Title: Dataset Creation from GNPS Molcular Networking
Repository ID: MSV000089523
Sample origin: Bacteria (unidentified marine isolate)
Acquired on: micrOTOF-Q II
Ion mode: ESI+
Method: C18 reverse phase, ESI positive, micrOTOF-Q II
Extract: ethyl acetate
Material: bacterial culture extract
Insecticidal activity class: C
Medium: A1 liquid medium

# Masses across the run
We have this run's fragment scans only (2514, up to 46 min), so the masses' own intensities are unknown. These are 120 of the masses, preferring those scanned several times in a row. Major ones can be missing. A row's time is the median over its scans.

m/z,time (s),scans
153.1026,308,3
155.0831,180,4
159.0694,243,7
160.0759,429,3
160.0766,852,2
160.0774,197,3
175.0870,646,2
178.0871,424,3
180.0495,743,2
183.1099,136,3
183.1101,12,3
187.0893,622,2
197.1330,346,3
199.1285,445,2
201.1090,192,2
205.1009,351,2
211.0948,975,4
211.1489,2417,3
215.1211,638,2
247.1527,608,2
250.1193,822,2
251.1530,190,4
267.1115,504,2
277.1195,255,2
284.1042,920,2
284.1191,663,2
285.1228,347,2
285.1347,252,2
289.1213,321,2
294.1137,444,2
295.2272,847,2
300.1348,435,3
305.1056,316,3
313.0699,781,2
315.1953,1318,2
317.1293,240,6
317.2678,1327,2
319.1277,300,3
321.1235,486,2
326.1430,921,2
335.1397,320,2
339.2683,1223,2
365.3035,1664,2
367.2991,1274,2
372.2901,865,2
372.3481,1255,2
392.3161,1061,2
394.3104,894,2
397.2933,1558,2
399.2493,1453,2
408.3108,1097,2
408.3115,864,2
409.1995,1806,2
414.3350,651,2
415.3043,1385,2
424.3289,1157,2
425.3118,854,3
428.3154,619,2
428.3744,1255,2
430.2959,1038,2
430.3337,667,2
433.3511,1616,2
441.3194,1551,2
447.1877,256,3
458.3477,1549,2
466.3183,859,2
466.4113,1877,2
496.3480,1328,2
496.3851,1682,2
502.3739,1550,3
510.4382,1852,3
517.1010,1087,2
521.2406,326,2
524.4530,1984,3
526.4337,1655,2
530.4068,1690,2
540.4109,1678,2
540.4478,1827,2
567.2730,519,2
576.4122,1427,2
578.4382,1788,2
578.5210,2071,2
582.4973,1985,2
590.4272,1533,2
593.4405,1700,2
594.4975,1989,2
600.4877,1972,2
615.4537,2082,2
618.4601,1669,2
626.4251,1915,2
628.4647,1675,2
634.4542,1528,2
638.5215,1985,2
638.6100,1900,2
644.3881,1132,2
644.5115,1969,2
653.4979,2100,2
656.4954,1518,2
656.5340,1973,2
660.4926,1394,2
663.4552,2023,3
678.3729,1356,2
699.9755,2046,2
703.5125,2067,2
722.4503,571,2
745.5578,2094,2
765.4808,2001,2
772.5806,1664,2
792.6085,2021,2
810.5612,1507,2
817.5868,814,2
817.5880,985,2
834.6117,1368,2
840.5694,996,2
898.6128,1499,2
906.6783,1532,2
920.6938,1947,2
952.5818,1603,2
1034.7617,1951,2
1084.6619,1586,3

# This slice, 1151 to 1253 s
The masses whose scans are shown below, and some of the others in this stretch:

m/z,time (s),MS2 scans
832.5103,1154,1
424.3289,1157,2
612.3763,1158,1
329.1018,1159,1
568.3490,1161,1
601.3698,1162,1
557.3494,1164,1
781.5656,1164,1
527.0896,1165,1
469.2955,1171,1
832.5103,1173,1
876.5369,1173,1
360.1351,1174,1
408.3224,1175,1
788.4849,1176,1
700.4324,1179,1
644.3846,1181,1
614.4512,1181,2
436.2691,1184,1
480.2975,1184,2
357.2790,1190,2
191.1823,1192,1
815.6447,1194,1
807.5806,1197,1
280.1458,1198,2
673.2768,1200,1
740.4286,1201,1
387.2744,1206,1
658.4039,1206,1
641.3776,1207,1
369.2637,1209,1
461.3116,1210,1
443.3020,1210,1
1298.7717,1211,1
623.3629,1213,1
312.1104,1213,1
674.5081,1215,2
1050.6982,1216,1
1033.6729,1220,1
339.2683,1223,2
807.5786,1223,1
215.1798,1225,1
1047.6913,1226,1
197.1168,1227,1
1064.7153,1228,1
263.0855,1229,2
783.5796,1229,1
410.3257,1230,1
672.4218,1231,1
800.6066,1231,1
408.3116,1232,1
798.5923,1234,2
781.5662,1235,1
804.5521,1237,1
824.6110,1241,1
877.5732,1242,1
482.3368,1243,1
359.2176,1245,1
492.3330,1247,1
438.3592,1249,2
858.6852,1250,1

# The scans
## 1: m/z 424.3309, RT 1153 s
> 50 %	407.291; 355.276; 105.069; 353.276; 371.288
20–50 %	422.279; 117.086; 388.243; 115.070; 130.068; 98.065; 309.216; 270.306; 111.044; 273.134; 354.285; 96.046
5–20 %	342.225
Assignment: Small ions: 105.069 C8H9+. No formula scored well. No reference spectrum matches.

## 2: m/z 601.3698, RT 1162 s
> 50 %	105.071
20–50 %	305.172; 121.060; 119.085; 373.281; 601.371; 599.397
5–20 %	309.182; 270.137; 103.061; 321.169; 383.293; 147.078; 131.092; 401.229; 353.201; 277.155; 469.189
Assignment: Small ions: 119.085 C9H11+. No formula scored well. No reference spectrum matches.

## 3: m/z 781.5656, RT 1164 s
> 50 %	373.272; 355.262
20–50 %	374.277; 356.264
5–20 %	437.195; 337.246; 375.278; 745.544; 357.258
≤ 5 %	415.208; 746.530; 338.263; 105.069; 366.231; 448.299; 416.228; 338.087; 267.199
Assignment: Composition C48H77O8+; not identified further. Likely class: Steroids and steroid derivatives.
Possible structures for C48H76O8 [M+H]+ (probability): 14% CC(CCC(=O)O)C1CCC2C3C(O)CC4CC(OC5=C6CC7C8C(O)CC9CC(O)CCC9(C)C8CC(O)C7(C)C6C(C)CC5)CCC4(C)C3CC(O)C12C | 5% CC1CCC(=O)OC2CC3CC(O)CCC3(C)C3CC(O)C4(C)C(CCC4C23)C(C)CCC(=O)OC2CC3CC(O)CCC3(C)C3CC(O)C4(C)C1CCC4C23 | 81% none of these
Peak formulas, by exact mass: m/z 415.208 C24H31O6+ | m/z 373.272 C24H37O3+ | m/z 357.258 C27H33+ | m/z 355.262 C24H35O2+

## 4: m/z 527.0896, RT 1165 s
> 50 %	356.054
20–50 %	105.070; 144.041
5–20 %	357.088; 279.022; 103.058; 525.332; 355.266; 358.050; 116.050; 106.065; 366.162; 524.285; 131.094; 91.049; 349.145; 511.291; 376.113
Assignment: Small ions: 116.050 C8H6N+, 106.065 C7H8N+, 105.070 C8H9+. No formula scored well. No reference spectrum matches.

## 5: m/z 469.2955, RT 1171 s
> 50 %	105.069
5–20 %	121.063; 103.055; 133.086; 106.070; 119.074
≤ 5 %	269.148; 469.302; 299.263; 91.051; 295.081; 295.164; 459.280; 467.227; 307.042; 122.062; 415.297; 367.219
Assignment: Composition C27H42NaO5+; not identified further. Another ion of the same compound would help confirm this.
Peak formulas, by exact mass: m/z 269.148 C16H22NaO2+ | m/z 121.063 C8H9O+ | m/z 105.069 C8H9+

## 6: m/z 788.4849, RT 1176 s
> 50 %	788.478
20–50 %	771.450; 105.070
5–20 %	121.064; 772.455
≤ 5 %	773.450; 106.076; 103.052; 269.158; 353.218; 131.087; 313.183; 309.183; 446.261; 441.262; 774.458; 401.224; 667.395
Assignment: Precursor loses NH3 to 771.450. Small ions: 105.070 C8H9+. No formula scored well. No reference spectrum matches.

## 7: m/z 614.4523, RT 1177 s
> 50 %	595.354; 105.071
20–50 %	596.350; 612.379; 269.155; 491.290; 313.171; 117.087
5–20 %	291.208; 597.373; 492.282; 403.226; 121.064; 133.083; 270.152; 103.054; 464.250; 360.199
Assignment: Small ions: 103.054 C8H7+. No formula scored well. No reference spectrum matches.

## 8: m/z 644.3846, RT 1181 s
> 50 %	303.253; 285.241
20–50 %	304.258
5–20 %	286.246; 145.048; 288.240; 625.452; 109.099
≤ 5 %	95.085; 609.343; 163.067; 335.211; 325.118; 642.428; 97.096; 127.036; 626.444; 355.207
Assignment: Best ion formula, uncertain: C29H58NO14+.
Peak formulas, by exact mass: m/z 609.343 C29H53O13+ | m/z 303.253 C17H35O4+ | m/z 285.241 C17H33O3+ | m/z 145.048 C6H9O4+ | m/z 95.085 C7H11+

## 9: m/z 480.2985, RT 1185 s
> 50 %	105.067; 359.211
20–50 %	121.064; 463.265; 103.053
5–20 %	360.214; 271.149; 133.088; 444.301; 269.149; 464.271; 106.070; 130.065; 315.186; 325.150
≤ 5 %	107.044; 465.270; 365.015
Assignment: Precursor loses NH3 to 463.265. Small ions: 130.065 C9H8N+. No formula scored well. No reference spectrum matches.

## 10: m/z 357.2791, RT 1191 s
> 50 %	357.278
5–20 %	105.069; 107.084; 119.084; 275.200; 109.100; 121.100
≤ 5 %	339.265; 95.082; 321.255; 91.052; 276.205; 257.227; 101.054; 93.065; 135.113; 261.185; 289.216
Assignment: Best ion formula, uncertain: C24H37O2+.
Peak formulas, by exact mass: m/z 357.278 C24H37O2+ (precursor) | m/z 339.265 C24H35O+ | m/z 321.255 C24H33+ | m/z 289.216 C19H29O2+ | m/z 275.200 C18H27O2+ | m/z 261.185 C17H25O2+ | m/z 257.227 C19H29+ | m/z 121.100 C9H13+ | m/z 119.084 C9H11+ | m/z 109.100 C8H13+ | m/z 107.084 C8H11+ | m/z 105.069 C8H9+

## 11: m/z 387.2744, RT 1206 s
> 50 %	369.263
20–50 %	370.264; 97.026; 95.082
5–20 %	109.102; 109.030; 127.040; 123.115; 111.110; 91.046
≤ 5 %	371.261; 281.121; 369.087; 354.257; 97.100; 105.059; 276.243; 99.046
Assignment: Best ion formula, uncertain: C21H39O6+.

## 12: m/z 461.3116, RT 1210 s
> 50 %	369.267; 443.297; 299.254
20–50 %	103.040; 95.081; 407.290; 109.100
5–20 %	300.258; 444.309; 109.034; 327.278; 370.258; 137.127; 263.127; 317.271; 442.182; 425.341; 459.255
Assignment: Precursor loses H2O to 443.297, C6H10O5 to 299.254. No formula scored well. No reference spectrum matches.

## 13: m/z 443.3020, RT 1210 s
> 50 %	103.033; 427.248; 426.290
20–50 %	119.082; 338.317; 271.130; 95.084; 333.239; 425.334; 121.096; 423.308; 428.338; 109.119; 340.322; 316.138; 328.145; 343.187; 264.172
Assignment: Small ions: 121.096 C4H13N2O2+. No formula scored well. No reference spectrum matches.

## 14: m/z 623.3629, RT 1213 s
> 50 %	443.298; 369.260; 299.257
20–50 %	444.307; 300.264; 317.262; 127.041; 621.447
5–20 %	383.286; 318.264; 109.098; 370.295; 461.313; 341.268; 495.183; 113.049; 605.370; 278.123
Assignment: Precursor loses C6H12O6 to 443.298. No formula scored well. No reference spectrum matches.

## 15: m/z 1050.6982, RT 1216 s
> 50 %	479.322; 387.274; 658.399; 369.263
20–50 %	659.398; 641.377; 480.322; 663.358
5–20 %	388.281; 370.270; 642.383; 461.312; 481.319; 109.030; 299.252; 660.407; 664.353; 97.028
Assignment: Best ion formula, uncertain: C54H100NO18+.
Peak formulas, by exact mass: m/z 664.353 C31H54NO14+ | m/z 663.358 C32H55O14+ | m/z 659.398 C34H59O12+ | m/z 658.399 C30H60NO14+ | m/z 642.383 C33H56NO11+ | m/z 641.377 C30H57O14+ | m/z 480.322 C34H42NO+ | m/z 387.274 C21H39O6+ | m/z 369.263 C21H37O5+ | m/z 97.028 C5H5O2+

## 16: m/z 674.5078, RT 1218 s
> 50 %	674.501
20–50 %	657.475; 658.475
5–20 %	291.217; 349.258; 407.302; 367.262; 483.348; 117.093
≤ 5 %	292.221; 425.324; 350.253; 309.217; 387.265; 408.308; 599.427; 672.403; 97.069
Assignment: Precursor loses NH3 to 657.475. Tentative formulas, best first: C40H68NO7+ 0.09. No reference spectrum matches.

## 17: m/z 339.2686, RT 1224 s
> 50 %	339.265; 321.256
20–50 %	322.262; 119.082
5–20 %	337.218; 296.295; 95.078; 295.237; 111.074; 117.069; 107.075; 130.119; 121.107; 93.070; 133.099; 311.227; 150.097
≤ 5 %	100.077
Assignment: Precursor loses H2O to 321.256. Small ions: 117.069 C9H9+, 93.070 C7H9+. No formula scored well. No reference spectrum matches.

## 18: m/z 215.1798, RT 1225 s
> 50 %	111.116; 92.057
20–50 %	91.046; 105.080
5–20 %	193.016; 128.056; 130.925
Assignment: Best ion formula, uncertain: C16H23+. May be an in-source fragment. Some main peaks are unassigned, so the spectrum may be mixed.

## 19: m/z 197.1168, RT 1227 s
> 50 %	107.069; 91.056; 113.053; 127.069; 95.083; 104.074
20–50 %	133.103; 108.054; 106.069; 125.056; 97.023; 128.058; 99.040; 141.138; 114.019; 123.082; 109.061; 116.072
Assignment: No formula scored well. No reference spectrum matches.

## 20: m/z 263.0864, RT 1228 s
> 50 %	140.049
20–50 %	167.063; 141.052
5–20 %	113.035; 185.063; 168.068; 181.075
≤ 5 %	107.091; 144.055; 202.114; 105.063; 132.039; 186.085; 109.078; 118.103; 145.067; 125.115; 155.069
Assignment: Tentative formulas, best first: C13H15N2O2S+ 0.71. The first would be C13H14N2O2S as [M+H]+. Under C13H15N2O2S+: fragments: 185.063 C9H13O2S+, 181.075 C12H9N2+, 167.063 C8H11N2S+, 140.049 C10H6N+, 113.035 C4H5N2O2+. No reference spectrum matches.

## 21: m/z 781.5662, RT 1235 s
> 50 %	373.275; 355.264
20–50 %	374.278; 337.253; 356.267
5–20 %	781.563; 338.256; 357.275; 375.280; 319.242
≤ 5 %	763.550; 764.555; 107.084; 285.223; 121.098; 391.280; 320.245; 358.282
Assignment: Composition C48H77O8+; not identified further. Likely class: Steroids and steroid derivatives.
Peak formulas, by exact mass: m/z 781.563 C48H77O8+ (precursor) | m/z 373.275 C24H37O3+ | m/z 357.275 C24H37O2+ | m/z 355.264 C24H35O2+ | m/z 337.253 C24H33O+ | m/z 319.242 C24H31+

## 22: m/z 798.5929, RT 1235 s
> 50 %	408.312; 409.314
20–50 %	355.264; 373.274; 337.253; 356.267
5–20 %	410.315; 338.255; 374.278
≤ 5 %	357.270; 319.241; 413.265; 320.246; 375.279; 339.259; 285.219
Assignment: Composition C48H80NO8+; not identified further. Another ion of the same compound would help confirm this.
Peak formulas, by exact mass: m/z 409.314 C21H45O7+ | m/z 408.312 C24H42NO4+ | m/z 355.264 C24H35O2+ | m/z 337.253 C24H33O+

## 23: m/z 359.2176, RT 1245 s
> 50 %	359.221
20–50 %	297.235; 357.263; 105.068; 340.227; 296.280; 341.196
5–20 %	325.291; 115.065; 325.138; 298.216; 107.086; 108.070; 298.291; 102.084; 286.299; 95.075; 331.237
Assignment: Small ions: 107.086 C8H11+. No formula scored well. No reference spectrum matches.

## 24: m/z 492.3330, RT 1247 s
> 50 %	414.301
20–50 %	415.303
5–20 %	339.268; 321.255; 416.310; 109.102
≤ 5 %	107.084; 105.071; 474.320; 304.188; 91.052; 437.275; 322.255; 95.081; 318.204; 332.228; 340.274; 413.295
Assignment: C28H46NO6+; most likely C28H45NO6 as [M+H]+. No structure assigned.
Possible structures for C28H45NO6 [M+H]+ (probability): 9% CC(=O)OC1CCC2(C)C(CCC3C2CC(O)C2(C)C(C(C)CCC(=O)NCC(=O)O)CCC32)C1 (in silico) | 3% CC(=O)OC1CCC2(C)C(C1)CC(O)C1C2CCC2(C)C(C(C)CCC(=O)NCC(=O)O)CCC12 (in silico) | 88% none of these
Peak formulas, by exact mass: m/z 414.301 C26H40NO3+ | m/z 339.268 C24H35O+ | m/z 109.102 C8H13+

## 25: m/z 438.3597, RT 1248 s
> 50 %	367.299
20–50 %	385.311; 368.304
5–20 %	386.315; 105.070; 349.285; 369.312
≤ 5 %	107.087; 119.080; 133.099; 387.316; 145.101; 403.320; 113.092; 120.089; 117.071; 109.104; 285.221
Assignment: C26H48NO4+; most likely C26H44O4 as [M+NH4]+. No structure assigned. Likely class: Steroids and steroid derivatives.
Possible structures for C26H44O4 [M+NH4]+ (probability): 18% CCC(=O)CCC(C)C1CCC2C3C(O)CC4CC(O)CCC4(C)C3CC(O)C12C | 3% CC(CCCC(C)(C)O)C1CCC2C(=CC=C3CC(O)C(O)C(O)C3)CCCC21C | 79% none of these
Peak formulas, by exact mass: m/z 385.311 C26H41O2+ | m/z 367.299 C26H39O+ | m/z 349.285 C26H37+ | m/z 105.070 C8H9+

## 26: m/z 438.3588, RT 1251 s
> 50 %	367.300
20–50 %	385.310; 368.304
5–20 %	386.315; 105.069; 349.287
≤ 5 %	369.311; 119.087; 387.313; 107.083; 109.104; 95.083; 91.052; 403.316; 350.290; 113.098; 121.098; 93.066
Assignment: Composition C26H48NO4+; not identified further. Likely class: Steroids and steroid derivatives.
Peak formulas, by exact mass: m/z 385.310 C26H41O2+ | m/z 367.300 C26H39O+ | m/z 349.287 C26H37+ | m/z 105.069 C8H9+

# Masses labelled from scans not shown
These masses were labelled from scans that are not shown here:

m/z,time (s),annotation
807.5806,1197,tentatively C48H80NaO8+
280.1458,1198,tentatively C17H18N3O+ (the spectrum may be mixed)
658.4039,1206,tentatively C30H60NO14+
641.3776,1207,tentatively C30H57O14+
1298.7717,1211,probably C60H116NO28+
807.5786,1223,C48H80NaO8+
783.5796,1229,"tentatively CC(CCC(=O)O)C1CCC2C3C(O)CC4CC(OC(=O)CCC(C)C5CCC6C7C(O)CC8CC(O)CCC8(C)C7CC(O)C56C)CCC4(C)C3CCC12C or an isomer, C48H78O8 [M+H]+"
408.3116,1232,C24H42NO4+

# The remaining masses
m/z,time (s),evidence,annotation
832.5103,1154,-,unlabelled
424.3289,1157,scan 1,unlabelled
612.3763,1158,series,"likely a PEG-type polymer or detergent, in a series 44.026 Da apart in neutral mass"
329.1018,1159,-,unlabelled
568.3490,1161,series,"likely a PEG-type polymer or detergent, in a series 44.026 Da apart in neutral mass"
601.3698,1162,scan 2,unlabelled
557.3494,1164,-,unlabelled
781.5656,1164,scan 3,C48H77O8+
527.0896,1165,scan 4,unlabelled
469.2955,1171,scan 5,probably C27H42NaO5+
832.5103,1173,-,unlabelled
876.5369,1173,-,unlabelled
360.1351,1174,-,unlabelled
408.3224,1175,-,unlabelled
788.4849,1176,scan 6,unlabelled
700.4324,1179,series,"likely a PEG-type polymer or detergent, in a series 44.026 Da apart in neutral mass"
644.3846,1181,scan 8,tentatively C29H58NO14+
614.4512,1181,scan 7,unlabelled
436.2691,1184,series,"likely a PEG-type polymer or detergent, in a series 44.026 Da apart in neutral mass"
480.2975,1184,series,"likely a PEG-type polymer or detergent, in a series 44.026 Da apart in neutral mass"
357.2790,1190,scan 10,tentatively C24H37O2+
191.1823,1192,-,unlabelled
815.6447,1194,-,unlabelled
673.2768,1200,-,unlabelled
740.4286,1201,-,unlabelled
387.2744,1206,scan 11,tentatively C21H39O6+
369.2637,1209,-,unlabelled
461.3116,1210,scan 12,unlabelled
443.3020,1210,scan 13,unlabelled
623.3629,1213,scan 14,unlabelled
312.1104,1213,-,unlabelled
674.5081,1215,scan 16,unlabelled
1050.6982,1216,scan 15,tentatively C54H100NO18+
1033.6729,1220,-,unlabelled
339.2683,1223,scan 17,unlabelled
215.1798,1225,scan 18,tentatively C16H23+ (the spectrum may be mixed)
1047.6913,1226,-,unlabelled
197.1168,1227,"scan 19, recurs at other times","unlabelled (perhaps background, or a peak's tail)"
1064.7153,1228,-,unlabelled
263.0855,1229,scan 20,unlabelled
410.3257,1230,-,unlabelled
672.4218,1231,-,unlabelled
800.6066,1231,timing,probably [M+NH4]+ of the molecule that gives 783.5796 (C48H78O8)
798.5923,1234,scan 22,probably C48H80NO8+
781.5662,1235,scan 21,C48H77O8+
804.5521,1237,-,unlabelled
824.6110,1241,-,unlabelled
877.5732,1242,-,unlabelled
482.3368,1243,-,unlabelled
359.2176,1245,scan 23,unlabelled
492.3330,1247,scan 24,probably C28H45NO6 [M+H]+
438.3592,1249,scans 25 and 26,probably C26H44O4 [M+NH4]+
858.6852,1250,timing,probably [2M+NH4]+ of the molecule that gives 438.3592 (C26H44O4)

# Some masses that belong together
- At 1229 s, 2 masses probably come from one molecule, tentatively CC(CCC(=O)O)C1CCC2C3C(O)CC4CC(OC(=O)CCC(C)C5CCC6C7C(O)CC8CC(O)CCC8(C)C7CC(O)C56C)CCC4(C)C3CCC12C or an isomer (C48H78O8): 783.5796 [M+H]+ and 800.6066 [M+NH4]+.
- At 1249 s, 2 masses probably come from one molecule, C26H44O4: 438.3592 [M+NH4]+ and 858.6852 [2M+NH4]+.